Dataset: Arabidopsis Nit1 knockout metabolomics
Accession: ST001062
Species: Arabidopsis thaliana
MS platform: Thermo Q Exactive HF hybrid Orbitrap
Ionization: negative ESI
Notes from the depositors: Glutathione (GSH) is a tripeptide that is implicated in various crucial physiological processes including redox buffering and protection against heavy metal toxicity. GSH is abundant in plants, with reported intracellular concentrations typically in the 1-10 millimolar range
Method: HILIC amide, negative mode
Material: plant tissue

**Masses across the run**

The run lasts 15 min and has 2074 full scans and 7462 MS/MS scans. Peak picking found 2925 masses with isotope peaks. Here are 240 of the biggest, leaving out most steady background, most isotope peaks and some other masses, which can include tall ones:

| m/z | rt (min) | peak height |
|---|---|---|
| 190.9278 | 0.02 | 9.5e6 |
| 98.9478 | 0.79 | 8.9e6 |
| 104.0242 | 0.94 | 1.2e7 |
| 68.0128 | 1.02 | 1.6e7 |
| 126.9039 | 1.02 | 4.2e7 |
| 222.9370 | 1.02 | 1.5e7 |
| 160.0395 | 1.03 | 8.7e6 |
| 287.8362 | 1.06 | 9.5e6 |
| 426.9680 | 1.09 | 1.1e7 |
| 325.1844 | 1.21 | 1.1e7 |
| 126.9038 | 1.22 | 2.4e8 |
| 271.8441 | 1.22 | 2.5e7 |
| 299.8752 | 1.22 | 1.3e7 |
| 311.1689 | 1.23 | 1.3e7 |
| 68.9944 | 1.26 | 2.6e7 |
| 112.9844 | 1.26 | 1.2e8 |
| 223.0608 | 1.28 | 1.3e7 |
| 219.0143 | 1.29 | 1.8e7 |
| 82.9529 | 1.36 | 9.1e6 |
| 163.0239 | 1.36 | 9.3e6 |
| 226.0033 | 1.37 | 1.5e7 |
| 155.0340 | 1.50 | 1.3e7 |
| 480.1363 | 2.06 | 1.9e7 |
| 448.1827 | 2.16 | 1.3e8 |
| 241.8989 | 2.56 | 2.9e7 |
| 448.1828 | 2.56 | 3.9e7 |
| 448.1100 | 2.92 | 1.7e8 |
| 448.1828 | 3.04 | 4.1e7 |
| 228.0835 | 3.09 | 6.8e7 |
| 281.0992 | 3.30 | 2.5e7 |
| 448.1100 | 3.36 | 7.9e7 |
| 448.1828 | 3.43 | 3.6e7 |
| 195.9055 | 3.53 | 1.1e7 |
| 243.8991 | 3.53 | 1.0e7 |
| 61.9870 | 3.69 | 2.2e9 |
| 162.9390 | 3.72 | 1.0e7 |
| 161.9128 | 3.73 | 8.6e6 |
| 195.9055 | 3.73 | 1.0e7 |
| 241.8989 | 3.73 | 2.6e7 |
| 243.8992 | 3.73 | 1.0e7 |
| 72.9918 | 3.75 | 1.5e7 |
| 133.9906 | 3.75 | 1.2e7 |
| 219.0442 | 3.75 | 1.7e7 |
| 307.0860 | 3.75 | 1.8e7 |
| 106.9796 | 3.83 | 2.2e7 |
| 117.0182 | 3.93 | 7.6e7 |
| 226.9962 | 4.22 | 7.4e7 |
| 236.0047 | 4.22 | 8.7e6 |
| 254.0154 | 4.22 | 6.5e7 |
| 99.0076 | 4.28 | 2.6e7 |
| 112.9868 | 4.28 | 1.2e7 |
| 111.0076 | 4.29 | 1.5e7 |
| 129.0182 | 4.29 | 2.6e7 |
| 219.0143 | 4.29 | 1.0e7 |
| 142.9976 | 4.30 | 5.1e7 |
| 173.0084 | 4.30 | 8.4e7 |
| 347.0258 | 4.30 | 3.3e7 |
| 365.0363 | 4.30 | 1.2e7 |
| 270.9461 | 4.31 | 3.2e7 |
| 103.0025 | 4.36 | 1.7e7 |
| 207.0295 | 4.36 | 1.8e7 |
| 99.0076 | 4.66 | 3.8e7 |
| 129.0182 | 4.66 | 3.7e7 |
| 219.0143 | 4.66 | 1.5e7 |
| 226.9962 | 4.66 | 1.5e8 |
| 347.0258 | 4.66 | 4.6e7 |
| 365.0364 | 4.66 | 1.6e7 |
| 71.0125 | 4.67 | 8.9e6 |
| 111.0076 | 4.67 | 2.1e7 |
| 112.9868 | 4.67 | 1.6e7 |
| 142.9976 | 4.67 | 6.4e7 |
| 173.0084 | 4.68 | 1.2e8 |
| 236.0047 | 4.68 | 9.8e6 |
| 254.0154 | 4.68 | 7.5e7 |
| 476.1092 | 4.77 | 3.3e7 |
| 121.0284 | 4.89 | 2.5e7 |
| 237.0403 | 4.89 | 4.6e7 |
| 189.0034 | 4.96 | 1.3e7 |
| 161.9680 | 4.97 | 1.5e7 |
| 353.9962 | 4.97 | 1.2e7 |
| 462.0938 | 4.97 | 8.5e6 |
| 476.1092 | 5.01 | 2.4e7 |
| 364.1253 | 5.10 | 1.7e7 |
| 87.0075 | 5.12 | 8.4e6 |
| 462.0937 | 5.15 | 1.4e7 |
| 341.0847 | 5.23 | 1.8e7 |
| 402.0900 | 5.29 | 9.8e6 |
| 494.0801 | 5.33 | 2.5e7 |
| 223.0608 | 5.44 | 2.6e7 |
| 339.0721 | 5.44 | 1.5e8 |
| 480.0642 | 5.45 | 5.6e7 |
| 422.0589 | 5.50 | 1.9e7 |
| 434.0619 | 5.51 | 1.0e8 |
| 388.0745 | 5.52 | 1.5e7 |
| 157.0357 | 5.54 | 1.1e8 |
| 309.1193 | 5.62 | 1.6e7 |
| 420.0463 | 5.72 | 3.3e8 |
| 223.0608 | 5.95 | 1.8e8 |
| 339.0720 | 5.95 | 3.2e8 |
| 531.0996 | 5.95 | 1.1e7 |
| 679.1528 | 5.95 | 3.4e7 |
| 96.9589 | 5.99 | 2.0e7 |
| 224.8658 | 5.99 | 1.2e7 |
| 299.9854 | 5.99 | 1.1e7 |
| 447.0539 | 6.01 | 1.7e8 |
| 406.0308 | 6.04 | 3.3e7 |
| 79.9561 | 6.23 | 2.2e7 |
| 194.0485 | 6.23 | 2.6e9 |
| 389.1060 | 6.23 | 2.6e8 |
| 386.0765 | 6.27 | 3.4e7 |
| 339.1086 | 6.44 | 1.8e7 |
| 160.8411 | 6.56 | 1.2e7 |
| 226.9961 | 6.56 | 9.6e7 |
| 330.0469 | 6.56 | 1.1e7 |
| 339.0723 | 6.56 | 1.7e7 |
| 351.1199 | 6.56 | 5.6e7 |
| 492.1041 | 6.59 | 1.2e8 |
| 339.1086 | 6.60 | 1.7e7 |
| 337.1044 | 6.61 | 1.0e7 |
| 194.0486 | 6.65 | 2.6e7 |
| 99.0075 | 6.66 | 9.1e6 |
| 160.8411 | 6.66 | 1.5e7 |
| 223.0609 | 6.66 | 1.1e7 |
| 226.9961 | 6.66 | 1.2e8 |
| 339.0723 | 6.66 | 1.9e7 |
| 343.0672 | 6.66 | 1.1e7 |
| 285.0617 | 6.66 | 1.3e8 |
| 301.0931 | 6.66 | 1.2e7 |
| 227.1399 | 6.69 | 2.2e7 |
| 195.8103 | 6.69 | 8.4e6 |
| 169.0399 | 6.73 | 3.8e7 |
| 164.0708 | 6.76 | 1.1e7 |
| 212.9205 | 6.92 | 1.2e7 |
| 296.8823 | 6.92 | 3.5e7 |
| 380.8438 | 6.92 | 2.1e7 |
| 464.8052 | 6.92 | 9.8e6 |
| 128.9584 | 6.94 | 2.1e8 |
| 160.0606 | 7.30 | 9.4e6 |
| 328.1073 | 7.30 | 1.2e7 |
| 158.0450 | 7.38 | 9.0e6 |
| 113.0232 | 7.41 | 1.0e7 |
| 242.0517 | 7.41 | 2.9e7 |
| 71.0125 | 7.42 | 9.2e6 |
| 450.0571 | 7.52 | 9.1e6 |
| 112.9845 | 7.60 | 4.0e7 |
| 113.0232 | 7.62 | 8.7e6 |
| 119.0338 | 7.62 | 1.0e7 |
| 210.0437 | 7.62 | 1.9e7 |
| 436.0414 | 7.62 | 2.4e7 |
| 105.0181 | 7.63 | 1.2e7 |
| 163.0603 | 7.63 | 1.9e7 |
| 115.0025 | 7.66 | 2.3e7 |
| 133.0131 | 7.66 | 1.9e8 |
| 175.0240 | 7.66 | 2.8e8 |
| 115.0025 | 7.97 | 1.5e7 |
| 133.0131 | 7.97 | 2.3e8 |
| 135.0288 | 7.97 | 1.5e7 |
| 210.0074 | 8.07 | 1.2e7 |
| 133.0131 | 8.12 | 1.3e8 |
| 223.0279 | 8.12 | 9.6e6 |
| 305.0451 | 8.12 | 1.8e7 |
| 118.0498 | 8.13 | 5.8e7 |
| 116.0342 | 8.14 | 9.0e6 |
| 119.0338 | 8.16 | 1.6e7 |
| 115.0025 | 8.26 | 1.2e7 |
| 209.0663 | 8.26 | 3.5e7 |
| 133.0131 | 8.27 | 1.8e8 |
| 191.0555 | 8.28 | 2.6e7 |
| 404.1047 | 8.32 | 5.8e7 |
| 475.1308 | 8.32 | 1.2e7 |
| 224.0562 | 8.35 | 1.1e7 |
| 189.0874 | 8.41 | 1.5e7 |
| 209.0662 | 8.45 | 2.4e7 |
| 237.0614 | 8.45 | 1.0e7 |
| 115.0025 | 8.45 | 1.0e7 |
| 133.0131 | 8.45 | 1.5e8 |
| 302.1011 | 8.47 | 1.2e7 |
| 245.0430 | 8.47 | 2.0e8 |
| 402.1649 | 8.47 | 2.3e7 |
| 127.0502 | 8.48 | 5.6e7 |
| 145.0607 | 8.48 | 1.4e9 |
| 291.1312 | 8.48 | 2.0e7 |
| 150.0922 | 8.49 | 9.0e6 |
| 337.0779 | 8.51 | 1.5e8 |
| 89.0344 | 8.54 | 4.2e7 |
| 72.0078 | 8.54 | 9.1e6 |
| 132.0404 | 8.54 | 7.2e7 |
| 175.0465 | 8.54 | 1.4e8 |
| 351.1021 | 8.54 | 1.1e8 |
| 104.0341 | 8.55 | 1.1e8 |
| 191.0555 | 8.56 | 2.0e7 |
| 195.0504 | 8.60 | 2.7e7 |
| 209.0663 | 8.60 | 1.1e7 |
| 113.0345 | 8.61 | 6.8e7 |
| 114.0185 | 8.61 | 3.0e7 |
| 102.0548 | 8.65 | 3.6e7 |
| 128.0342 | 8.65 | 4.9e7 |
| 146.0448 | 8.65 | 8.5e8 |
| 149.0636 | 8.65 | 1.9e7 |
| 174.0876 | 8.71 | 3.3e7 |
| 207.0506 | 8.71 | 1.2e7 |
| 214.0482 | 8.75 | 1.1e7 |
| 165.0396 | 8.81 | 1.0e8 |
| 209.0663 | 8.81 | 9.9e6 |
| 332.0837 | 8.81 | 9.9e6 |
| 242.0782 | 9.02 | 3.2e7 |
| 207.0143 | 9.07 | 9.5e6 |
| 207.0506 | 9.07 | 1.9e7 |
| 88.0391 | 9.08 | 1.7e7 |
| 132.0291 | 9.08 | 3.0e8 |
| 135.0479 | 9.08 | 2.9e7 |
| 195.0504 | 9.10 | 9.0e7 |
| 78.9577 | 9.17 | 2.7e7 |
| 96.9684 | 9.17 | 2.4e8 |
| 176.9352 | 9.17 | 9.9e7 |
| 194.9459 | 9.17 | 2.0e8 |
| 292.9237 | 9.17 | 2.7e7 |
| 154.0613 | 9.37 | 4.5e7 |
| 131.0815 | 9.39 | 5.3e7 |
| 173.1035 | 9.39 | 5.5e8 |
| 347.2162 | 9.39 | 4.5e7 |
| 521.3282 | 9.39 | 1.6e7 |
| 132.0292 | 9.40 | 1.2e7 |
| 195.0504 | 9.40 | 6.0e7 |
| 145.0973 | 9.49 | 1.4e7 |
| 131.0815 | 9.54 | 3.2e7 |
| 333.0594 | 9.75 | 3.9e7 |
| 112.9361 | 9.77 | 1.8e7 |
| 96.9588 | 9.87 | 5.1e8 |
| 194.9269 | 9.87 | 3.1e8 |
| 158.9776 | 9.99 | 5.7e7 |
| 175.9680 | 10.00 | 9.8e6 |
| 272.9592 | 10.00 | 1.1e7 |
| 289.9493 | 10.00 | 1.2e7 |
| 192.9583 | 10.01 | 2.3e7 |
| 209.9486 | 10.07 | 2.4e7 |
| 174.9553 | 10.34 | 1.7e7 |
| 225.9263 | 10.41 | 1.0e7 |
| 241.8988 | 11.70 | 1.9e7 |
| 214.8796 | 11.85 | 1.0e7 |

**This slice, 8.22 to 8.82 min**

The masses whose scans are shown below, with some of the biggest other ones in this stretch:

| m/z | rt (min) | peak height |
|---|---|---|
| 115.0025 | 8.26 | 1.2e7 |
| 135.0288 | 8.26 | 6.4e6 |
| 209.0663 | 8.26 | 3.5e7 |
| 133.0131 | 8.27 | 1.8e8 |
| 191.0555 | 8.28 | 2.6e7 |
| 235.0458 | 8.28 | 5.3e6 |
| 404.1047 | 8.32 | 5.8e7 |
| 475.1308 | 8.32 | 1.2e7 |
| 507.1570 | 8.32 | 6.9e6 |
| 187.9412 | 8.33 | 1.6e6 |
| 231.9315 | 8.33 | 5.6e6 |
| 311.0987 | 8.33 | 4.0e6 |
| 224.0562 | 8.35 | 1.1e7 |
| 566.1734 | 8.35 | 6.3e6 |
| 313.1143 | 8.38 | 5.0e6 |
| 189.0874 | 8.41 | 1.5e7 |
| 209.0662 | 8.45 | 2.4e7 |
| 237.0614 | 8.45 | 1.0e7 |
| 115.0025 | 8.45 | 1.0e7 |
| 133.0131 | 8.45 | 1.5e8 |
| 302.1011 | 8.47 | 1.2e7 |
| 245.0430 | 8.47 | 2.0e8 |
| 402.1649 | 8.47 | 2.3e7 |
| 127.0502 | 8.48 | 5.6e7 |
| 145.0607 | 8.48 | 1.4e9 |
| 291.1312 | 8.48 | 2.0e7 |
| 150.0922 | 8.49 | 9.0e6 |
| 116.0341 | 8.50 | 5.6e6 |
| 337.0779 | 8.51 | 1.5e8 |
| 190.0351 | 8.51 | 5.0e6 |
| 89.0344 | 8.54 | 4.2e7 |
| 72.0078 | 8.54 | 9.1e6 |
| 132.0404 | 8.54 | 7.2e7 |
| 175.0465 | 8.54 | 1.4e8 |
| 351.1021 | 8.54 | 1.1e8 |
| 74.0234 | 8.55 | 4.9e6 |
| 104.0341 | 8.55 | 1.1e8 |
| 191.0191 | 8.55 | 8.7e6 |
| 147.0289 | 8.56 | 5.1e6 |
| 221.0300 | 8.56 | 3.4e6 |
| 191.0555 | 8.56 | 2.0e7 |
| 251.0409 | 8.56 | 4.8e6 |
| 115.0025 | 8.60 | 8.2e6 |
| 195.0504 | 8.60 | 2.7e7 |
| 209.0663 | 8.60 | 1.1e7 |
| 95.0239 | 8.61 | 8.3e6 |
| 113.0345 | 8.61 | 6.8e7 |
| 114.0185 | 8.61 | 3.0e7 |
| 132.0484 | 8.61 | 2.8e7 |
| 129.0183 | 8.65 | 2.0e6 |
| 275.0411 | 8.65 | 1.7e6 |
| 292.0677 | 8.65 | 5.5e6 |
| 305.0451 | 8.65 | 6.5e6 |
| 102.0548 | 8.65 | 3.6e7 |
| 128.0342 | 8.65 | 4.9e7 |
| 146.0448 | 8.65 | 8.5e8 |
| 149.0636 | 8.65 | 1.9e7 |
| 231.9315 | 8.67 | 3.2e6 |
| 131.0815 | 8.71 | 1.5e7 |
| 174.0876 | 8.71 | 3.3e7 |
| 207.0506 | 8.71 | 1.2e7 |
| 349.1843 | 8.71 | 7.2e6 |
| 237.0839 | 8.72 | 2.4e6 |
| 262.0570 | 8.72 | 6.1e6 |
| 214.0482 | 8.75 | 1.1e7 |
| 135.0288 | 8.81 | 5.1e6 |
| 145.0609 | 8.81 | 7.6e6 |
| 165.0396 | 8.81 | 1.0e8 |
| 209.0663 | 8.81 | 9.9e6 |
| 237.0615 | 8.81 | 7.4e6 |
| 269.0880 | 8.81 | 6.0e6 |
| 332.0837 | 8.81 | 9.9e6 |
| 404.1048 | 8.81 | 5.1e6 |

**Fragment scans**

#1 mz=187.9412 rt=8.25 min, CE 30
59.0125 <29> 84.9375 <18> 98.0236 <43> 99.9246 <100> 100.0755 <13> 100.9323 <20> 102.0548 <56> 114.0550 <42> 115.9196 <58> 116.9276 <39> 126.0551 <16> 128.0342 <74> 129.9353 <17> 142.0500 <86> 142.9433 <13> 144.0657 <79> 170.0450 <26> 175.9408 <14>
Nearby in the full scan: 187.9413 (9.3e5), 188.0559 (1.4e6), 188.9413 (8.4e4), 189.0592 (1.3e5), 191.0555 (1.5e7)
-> Likely inorganic or metal-containing ion. This scan alone may not settle the call. (p = 0.78) The spectrum may be mixed.

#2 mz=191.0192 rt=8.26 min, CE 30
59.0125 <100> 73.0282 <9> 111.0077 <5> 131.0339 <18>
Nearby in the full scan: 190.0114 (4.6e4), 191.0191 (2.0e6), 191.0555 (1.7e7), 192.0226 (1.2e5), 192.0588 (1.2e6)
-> Ion C6H7O7-, likely [M-H]- of C6H8O7; structure open. (p = 1.00).
Assigned peaks: 59.0125 C2H3O2-; 73.0282 C3H5O2-; 111.0077 C5H3O3-
Structure candidates for C6H8O7 [M-H]-, most likely first: Citric acid, O=C(O)CC(O)(CC(=O)O)C(=O)O, p=26%; O=C(O)C(=O)C(=O)C(O)C(O)CO, p=12%; 4,5,6-trihydroxy-3-oxooxane-2-carboxylic acid, O=C(O)C1OC(O)C(O)C(O)C1=O, p=4%; something else, p=58%

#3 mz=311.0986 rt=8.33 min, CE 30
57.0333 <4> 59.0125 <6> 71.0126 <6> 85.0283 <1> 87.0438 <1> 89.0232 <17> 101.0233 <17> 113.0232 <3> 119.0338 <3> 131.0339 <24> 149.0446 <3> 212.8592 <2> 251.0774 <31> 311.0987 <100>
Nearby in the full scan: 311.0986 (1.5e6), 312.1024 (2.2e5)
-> Composition C11H19O10-; not identified further. (p = 1.00).
Assigned peaks: 57.0333 C3H5O-; 59.0125 C2H3O2-; 71.0126 C3H3O2-; 85.0283 C4H5O2-; 87.0438 C4H7O2-; 89.0232 C3H5O3-; 101.0233 C4H5O3-; 113.0232 C5H5O3-; 119.0338 C4H7O4-; 131.0339 C5H7O4-; 149.0446 C5H9O5-; 311.0987 C11H19O10- precursor

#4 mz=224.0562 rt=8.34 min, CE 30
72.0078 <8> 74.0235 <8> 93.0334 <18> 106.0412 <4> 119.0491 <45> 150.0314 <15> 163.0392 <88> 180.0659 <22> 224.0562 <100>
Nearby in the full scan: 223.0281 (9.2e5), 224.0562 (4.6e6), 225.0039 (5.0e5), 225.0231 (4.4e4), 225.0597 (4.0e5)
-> Composition C10H10NO5-; not identified further. (p = 1.00). Class: Carboxylic acids and derivatives.
Assigned peaks: 72.0078 C2H2NO2-; 74.0235 C2H4NO2-; 93.0334 C6H5O-; 119.0491 C8H7O-; 163.0392 C9H7O3-; 180.0659 C9H10NO3-; 224.0562 C10H10NO5- precursor

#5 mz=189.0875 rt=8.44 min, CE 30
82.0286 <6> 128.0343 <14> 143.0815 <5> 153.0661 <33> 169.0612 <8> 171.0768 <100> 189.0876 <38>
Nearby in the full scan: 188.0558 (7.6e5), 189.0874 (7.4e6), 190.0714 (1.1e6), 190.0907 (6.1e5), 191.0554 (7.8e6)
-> Composition C7H13N2O4-; not identified further. (p = 1.00). Class: Carboxylic acids and derivatives.
Assigned peaks: 82.0286 C4H4NO-; 128.0343 C5H6NO3-; 143.0815 C6H11N2O2-; 153.0661 C7H9N2O2-; 171.0768 C7H11N2O3-; 189.0876 C7H13N2O4- precursor

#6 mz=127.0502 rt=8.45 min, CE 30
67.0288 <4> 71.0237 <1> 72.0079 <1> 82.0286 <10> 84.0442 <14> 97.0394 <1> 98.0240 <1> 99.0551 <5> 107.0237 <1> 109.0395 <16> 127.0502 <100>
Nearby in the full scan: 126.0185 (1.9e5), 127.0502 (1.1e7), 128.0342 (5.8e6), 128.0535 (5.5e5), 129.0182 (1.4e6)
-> Composition C5H7N2O2-; not identified further. (p = 1.00).
Assigned peaks: 67.0288 C3H3N2-; 71.0237 C2H3N2O-; 72.0079 C2H2NO2-; 82.0286 C4H4NO-; 84.0442 C4H6NO-; 97.0394 C4H5N2O-; 98.0240 C4H4NO2-; 99.0551 C4H7N2O-; 109.0395 C5H5N2O-; 127.0502 C5H7N2O2- precursor

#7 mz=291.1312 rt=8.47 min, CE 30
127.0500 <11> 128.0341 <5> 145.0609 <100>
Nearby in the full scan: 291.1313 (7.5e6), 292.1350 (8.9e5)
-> Composition C10H19N4O6-; not identified further. (p = 1.00). Class: Carboxylic acids and derivatives.
Assigned peaks: 127.0500 C5H7N2O2-; 128.0341 C5H6NO3-; 145.0609 C5H9N2O3-

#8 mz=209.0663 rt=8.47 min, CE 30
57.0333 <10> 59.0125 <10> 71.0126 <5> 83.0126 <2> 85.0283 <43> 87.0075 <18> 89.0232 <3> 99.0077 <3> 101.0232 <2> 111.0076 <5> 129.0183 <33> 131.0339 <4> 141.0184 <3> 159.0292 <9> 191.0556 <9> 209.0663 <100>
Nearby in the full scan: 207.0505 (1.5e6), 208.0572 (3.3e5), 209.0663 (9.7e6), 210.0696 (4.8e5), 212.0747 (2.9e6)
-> Ion C7H13O7-, likely [M-H]- of C7H14O7; structure open. (p = 0.99).
Assigned peaks: 57.0333 C3H5O-; 59.0125 C2H3O2-; 71.0126 C3H3O2-; 83.0126 C4H3O2-; 85.0283 C4H5O2-; 87.0075 C3H3O3-; 89.0232 C3H5O3-; 99.0077 C4H3O3-; 101.0232 C4H5O3-; 111.0076 C5H3O3-; 129.0183 C5H5O4-; 131.0339 C5H7O4-; 141.0184 C6H5O4-; 159.0292 C6H7O5-; 191.0556 C7H11O6-; 209.0663 C7H13O7- precursor
Structure candidates for C7H14O7 [M-H]-, most likely first: 2,4,5,6-tetrahydroxy-3-methoxyhexanoic acid, COC(C(O)C(=O)O)C(O)C(O)CO (in silico), p=12%; COC(CO)C(O)C(O)C(O)C(=O)O (in silico), p=3%; something else, p=85%

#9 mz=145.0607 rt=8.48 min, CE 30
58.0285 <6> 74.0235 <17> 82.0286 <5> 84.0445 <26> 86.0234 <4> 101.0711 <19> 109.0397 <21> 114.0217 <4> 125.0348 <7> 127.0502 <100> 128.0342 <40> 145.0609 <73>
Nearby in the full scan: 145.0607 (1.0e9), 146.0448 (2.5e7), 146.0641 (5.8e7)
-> Putatively Glutamine (C5H10N2O3, [M-H]-): NC(=O)CCC(N)C(=O)O Alternative with the same formula: Ala-gly (CC(N)C(=O)NCC(=O)O). Belongs to Carboxylic acids and derivatives.
Assigned peaks: 58.0285 C2H4NO-; 74.0235 C2H4NO2-; 84.0445 C4H6NO-; 101.0711 C4H9N2O-; 109.0397 C5H5N2O-; 127.0502 C5H7N2O2-; 128.0342 C5H6NO3-; 145.0609 C5H9N2O3- precursor

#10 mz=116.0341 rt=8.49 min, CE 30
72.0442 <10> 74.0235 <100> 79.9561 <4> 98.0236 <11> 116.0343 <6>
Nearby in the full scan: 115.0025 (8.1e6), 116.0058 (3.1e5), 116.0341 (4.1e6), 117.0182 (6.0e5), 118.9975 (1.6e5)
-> The ion is best explained as C4H6NO3-.
Assigned peaks: 72.0442 C3H6NO-; 74.0235 C2H4NO2-; 98.0236 C4H4NO2-; 116.0343 C4H6NO3- precursor

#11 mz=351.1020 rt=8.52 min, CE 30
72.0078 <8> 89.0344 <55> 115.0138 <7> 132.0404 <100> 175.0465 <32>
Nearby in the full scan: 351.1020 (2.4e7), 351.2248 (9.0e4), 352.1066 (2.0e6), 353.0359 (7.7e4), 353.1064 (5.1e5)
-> Composition C8H15N8O8-; not identified further. (p = 0.99). Class: Carboxylic acids and derivatives.
Assigned peaks: 72.0078 C2H2NO2-; 89.0344 C2H5N2O2-; 115.0138 C3H3N2O3-; 132.0404 C3H6N3O3-

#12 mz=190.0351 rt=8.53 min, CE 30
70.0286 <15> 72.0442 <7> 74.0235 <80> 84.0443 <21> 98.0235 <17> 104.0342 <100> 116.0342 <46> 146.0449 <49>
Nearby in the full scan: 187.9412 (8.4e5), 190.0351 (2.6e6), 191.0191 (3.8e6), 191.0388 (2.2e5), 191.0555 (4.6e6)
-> Ion C6H8NO6-, likely [M-H]- of C6H9NO6; structure open. (p = 0.99). Class: Carboxylic acids and derivatives.
Assigned peaks: 70.0286 C3H4NO-; 72.0442 C3H6NO-; 74.0235 C2H4NO2-; 84.0443 C4H6NO-; 98.0235 C4H4NO2-; 104.0342 C3H6NO3-; 116.0342 C4H6NO3-; 146.0449 C5H8NO4-
Structure candidates for C6H9NO6 [M-H]-, most likely first: O=C(O)CC(=O)NC(CO)C(=O)O (in silico), p=20%; something else, p=80%

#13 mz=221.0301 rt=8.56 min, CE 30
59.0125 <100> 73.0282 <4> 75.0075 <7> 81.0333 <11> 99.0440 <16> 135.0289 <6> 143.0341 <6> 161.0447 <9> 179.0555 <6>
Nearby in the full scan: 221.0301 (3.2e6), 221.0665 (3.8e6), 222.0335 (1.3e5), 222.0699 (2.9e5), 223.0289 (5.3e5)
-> Composition C7H9O8-; not identified further. (p = 0.97).
Assigned peaks: 59.0125 C2H3O2-; 73.0282 C3H5O2-; 75.0075 C2H3O3-; 81.0333 C5H5O-; 99.0440 C5H7O2-; 135.0289 C4H7O5-; 143.0341 C6H7O4-

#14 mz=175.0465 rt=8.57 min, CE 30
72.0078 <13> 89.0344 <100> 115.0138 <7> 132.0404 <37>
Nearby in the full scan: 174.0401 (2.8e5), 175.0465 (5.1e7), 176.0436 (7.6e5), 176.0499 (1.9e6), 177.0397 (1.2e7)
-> Appears at about the same time as scan 11, whose fragments include this mass, so it may be a piece broken off in the ion source. Going by this scan only: [M-H]- of C4H8N4O4: Allantoic acid, NC(=O)NC(NC(N)=O)C(=O)O. (p = 0.91). Class: Carboxylic acids and derivatives.
Assigned peaks: 72.0078 C2H2NO2-; 89.0344 C2H5N2O2-; 115.0138 C3H3N2O3-; 132.0404 C3H6N3O3-
Structure candidates for C4H8N4O4 [M-H]-, most likely first: Allantoic acid, NC(=O)NC(NC(N)=O)C(=O)O, p=91%; something else, p=9%

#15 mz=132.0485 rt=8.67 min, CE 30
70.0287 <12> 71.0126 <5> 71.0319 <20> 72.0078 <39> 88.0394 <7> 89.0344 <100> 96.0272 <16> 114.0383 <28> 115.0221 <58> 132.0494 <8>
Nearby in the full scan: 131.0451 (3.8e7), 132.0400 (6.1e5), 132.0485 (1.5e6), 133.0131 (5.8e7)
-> Losses from the precursor: NH3 to 115.0221, 2 H2O to 96.0272. Low-mass fragments fit 70.0287 C3H4NO-.

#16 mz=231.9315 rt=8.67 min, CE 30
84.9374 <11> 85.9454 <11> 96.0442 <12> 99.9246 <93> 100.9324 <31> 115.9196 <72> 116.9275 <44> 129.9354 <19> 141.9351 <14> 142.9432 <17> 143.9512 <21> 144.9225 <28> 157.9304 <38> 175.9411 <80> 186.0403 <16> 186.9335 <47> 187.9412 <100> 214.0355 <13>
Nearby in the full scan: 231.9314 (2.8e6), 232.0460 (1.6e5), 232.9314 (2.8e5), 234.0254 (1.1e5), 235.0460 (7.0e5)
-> Likely inorganic or metal-containing ion. (p = 0.80)

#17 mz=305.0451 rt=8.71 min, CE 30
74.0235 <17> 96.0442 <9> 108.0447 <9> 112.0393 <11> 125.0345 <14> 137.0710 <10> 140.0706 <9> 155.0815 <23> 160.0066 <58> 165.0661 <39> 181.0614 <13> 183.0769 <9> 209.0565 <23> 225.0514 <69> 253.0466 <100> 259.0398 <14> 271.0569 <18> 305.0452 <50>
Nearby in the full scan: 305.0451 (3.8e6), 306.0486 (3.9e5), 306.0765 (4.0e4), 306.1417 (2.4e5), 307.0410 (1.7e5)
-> Ion formula probably C10H13N2O7S-.

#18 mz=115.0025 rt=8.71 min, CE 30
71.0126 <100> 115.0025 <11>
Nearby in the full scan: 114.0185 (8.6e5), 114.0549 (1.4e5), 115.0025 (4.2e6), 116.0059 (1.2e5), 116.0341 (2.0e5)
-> Ion C4H3O4-, likely [M-H]- of C4H4O4; structure open. This scan alone may not settle the call. (p = 0.82).
Assigned peaks: 71.0126 C3H3O2-; 115.0025 C4H3O4- precursor
Structure candidates for C4H4O4 [M-H]-, most likely first: Fumaric acid, O=C(O)C=CC(=O)O, p=33%; 2-oxooxetane-3-carboxylic acid, O=C(O)C1COC1=O, p=4%; 3-hydroxy-4-oxobut-2-enoic acid, O=CC(O)=CC(=O)O, p=3%; something else, p=60%

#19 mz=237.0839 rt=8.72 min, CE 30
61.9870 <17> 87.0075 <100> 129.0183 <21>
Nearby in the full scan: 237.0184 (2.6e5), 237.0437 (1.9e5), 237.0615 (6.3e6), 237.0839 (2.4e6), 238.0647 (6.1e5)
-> Low-mass fragments fit 87.0075 C3H3O3-. Tentative formulas, best first: C6H13N4O6-, score 0.80. The spectrum may be mixed.

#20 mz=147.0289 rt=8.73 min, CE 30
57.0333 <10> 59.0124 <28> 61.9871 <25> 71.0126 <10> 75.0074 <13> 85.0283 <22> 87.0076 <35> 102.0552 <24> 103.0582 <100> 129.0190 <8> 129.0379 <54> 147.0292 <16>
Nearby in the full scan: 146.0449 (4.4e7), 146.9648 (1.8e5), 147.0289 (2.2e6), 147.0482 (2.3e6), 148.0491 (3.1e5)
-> Composition C5H7O5-; not identified further. This scan alone may not settle the call. Much of the strong signal is not assigned to this ion. The spectrum may be mixed.

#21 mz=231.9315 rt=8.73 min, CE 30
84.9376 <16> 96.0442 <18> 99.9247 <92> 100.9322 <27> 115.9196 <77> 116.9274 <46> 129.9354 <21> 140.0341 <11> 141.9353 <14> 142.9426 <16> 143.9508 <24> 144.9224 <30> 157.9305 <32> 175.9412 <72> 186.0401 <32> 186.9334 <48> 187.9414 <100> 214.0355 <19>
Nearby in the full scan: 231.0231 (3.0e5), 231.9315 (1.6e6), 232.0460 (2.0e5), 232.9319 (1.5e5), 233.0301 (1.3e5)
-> Likely inorganic or metal-containing ion. (p = 0.80)

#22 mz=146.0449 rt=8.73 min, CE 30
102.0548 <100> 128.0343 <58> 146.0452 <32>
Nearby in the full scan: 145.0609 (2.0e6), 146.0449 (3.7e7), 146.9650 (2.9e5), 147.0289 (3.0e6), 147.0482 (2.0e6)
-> [M-H]- of C5H9NO4: glutamic acid, NC(CCC(=O)O)C(=O)O. (p = 0.96). Class: Carboxylic acids and derivatives.
Assigned peaks: 102.0548 C4H8NO2-; 128.0343 C5H6NO3-; 146.0452 C5H8NO4- precursor
Structure candidates for C5H9NO4 [M-H]-, most likely first: glutamic acid, NC(CCC(=O)O)C(=O)O, p=96%; something else, p=4%

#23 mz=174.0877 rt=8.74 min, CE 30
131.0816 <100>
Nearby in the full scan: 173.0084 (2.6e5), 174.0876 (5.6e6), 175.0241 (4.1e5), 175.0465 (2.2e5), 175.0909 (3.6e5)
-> [M-H]- of C6H13N3O3, probably Citrulline, NC(=O)NCCCC(N)C(=O)O. (p = 0.78). Class: Carboxylic acids and derivatives.
Assigned peaks: 131.0816 C5H11N2O2-
Structure candidates for C6H13N3O3 [M-H]-, most likely first: Citrulline, NC(=O)NCCCC(N)C(=O)O, p=78%; something else, p=22%

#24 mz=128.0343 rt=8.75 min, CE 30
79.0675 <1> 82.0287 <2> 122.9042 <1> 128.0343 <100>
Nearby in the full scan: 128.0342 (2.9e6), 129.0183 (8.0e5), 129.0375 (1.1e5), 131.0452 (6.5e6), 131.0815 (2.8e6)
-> Appears at about the same time as scan 22, whose fragments include this mass, so it may be a piece broken off in the ion source. Going by this scan only: Ion formula probably C5H6NO3-. (p = 0.52).
Assigned peaks: 82.0287 C4H4NO-; 128.0343 C5H6NO3- precursor

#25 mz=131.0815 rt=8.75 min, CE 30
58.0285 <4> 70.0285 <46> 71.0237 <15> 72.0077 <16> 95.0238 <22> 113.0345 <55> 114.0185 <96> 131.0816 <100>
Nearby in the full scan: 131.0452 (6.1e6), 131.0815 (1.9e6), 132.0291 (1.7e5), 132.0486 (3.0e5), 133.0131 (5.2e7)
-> Elutes with scan 23, which has this ion among its fragments, so it may be a piece formed before the scan. From this scan alone: Composition C5H11N2O2-; not identified further. The spectrum may be mixed.

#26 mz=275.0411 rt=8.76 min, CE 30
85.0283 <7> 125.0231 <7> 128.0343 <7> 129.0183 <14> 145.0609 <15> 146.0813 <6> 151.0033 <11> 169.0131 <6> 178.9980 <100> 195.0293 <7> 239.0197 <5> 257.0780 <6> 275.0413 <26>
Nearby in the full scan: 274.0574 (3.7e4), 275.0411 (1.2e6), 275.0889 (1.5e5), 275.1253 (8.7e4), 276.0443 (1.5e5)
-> Ion formula probably C10H11O9-. (p = 0.66).
Assigned peaks: 85.0283 C4H5O2-; 125.0231 C6H5O3-; 129.0183 C5H5O4-; 169.0131 C7H5O5-; 195.0293 C9H7O5-; 239.0197 C10H7O7-; 275.0413 C10H11O9- precursor

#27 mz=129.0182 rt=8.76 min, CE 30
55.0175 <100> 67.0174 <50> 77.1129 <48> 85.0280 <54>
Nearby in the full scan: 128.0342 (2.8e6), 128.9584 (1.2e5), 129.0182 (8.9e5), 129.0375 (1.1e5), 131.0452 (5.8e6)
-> Composition C5H5O4-; not identified further. This scan alone may not settle the call. (p = 0.98).
Assigned peaks: 55.0175 C3H3O-; 67.0174 C4H3O-; 85.0280 C4H5O2-

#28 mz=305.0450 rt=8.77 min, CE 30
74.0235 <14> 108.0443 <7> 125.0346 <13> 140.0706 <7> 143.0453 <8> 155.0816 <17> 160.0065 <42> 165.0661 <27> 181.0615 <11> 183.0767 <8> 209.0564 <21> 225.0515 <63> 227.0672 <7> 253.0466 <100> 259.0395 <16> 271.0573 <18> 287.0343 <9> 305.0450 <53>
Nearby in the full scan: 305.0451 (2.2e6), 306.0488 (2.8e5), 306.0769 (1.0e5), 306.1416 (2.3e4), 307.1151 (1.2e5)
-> Ion formula probably C10H13N2O7S-.

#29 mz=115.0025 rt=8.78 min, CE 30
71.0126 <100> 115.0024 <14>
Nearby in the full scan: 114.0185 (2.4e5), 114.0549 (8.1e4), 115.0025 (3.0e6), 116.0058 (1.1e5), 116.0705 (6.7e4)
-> Ion C4H3O4-, likely [M-H]- of C4H4O4; structure open. This scan alone may not settle the call. (p = 0.82).
Assigned peaks: 71.0126 C3H3O2-; 115.0024 C4H3O4- precursor
Structure candidates for C4H4O4 [M-H]-, most likely first: Fumaric acid, O=C(O)C=CC(=O)O, p=33%; 2-oxooxetane-3-carboxylic acid, O=C(O)C1COC1=O, p=4%; 3-hydroxy-4-oxobut-2-enoic acid, O=CC(O)=CC(=O)O, p=3%; something else, p=60%

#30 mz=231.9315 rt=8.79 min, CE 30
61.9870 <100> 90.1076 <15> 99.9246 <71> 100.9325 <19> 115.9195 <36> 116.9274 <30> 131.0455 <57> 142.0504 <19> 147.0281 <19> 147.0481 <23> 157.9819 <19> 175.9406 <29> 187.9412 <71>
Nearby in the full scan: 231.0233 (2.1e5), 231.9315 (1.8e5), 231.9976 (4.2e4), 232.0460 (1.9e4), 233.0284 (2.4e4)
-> Likely inorganic or metal-containing ion. (p = 0.80)

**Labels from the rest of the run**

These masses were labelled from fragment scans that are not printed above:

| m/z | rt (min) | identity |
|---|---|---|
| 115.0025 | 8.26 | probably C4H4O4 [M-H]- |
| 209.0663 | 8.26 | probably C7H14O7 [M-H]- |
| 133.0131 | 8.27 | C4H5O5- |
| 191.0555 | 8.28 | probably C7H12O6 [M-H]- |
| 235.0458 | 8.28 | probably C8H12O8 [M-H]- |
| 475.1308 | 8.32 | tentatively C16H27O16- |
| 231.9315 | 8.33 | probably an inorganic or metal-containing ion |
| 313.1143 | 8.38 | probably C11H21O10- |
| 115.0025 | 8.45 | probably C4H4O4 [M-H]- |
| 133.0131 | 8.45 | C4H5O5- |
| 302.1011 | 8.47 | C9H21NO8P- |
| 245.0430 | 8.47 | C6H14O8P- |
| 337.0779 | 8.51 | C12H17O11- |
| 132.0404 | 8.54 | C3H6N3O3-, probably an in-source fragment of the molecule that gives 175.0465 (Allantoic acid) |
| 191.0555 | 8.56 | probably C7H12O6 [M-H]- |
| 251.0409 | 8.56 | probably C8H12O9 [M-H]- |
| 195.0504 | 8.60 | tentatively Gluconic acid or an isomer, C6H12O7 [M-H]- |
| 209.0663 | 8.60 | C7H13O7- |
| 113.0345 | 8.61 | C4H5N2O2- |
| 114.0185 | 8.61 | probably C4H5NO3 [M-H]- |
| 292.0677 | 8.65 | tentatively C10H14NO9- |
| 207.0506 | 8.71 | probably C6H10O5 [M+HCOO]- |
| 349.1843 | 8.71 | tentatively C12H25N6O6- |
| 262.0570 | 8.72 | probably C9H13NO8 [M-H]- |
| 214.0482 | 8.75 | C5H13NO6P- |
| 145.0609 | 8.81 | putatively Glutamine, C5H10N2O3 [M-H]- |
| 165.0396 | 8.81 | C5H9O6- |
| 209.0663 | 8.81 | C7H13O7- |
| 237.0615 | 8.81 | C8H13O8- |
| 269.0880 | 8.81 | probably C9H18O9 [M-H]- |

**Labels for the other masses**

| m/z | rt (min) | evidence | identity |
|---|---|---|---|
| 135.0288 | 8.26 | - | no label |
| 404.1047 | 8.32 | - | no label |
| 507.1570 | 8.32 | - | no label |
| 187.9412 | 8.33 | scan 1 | probably an inorganic or metal-containing ion |
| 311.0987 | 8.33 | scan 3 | C11H19O10- |
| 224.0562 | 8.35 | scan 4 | C10H10NO5- |
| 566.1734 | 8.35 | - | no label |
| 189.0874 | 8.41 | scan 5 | C7H13N2O4- |
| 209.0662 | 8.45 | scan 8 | probably C7H14O7 [M-H]- |
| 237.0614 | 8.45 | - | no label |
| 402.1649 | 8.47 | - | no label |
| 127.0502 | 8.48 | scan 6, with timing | probably [M-H-H2O]- of the molecule that gives 145.0607 (putatively Glutamine or an isomer) |
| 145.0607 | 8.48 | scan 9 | putatively Glutamine or an isomer, C5H10N2O3 [M-H]- |
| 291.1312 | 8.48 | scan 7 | C10H19N4O6- |
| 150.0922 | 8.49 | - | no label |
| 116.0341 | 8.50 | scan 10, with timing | C4H6NO3-, probably an in-source fragment of the molecule that gives 190.0351 (C6H9NO6) |
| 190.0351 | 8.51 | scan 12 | probably C6H9NO6 [M-H]- |
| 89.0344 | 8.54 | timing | probably an in-source fragment of the molecule that gives 175.0465 (Allantoic acid) |
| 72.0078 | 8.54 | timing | probably an in-source fragment of the molecule that gives 175.0465 (Allantoic acid) |
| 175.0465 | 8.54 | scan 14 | Allantoic acid, C4H8N4O4 [M-H]- |
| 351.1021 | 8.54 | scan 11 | C8H15N8O8- |
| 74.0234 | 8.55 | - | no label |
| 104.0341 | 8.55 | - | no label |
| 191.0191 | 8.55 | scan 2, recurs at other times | probably C6H8O7 [M-H]- (perhaps background, or a peak's tail) |
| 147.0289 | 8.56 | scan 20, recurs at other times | probably C5H7O5- (the spectrum may be mixed) (perhaps background, or a peak's tail) |
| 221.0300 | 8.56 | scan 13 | C7H9O8- |
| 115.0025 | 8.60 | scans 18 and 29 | probably C4H4O4 [M-H]- |
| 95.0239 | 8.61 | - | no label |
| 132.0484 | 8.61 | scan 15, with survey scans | probably an isotope peak of 131.0451 |
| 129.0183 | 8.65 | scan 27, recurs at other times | probably C5H5O4- (perhaps background, or a peak's tail) |
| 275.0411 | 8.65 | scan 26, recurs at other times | tentatively C10H11O9- (perhaps background, or a peak's tail) |
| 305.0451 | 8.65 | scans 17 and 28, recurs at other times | tentatively C10H13N2O7S- (perhaps background, or a peak's tail) |
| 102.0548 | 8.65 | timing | probably an in-source fragment of the molecule that gives 146.0448 (glutamic acid) |
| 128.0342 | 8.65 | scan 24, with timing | C5H6NO3-, probably an in-source fragment of the molecule that gives 146.0448 (glutamic acid) |
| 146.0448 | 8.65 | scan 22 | glutamic acid, C5H9NO4 [M-H]- |
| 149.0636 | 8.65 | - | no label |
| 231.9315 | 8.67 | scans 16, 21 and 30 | probably an inorganic or metal-containing ion |
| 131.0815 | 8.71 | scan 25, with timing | C5H11N2O2-, probably an in-source fragment of the molecule that gives 174.0876 (likely Citrulline) |
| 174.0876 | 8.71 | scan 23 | likely Citrulline, C6H13N3O3 [M-H]- |
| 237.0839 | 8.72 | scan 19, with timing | probably [M+NO3]- of the molecule that gives 174.0876 (likely Citrulline) |
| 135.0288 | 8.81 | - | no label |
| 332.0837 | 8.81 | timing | probably [M+NO3]- of the molecule that gives 269.0880 (C9H18O9) |
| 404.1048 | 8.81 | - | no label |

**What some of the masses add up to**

- At 8.48 min, 2 masses probably come from one molecule, putatively Glutamine or an isomer (C5H10N2O3): 145.0607 [M-H]- and 127.0502 [M-H-H2O]-.
- At 8.51 min, 2 masses probably come from one molecule, C6H9NO6: 190.0351 [M-H]- and 116.0341 fragment.
- At 8.54 min, 4 masses probably come from one molecule, Allantoic acid (C4H8N4O4): 175.0465 [M-H]-, 72.0078 fragment, 89.0344 fragment and 132.0404 fragment.
- At 8.65 min, 3 masses probably come from one molecule, glutamic acid (C5H9NO4): 146.0448 [M-H]-, 102.0548 fragment and 128.0342 fragment.
- At 8.71 min, 3 masses probably come from one molecule, likely Citrulline (C6H13N3O3): 174.0876 [M-H]-, 237.0839 [M+NO3]- and 131.0815 fragment.
- At 8.81 min, 2 masses probably come from one molecule, C9H18O9: 269.0880 [M-H]- and 332.0837 [M+NO3]-.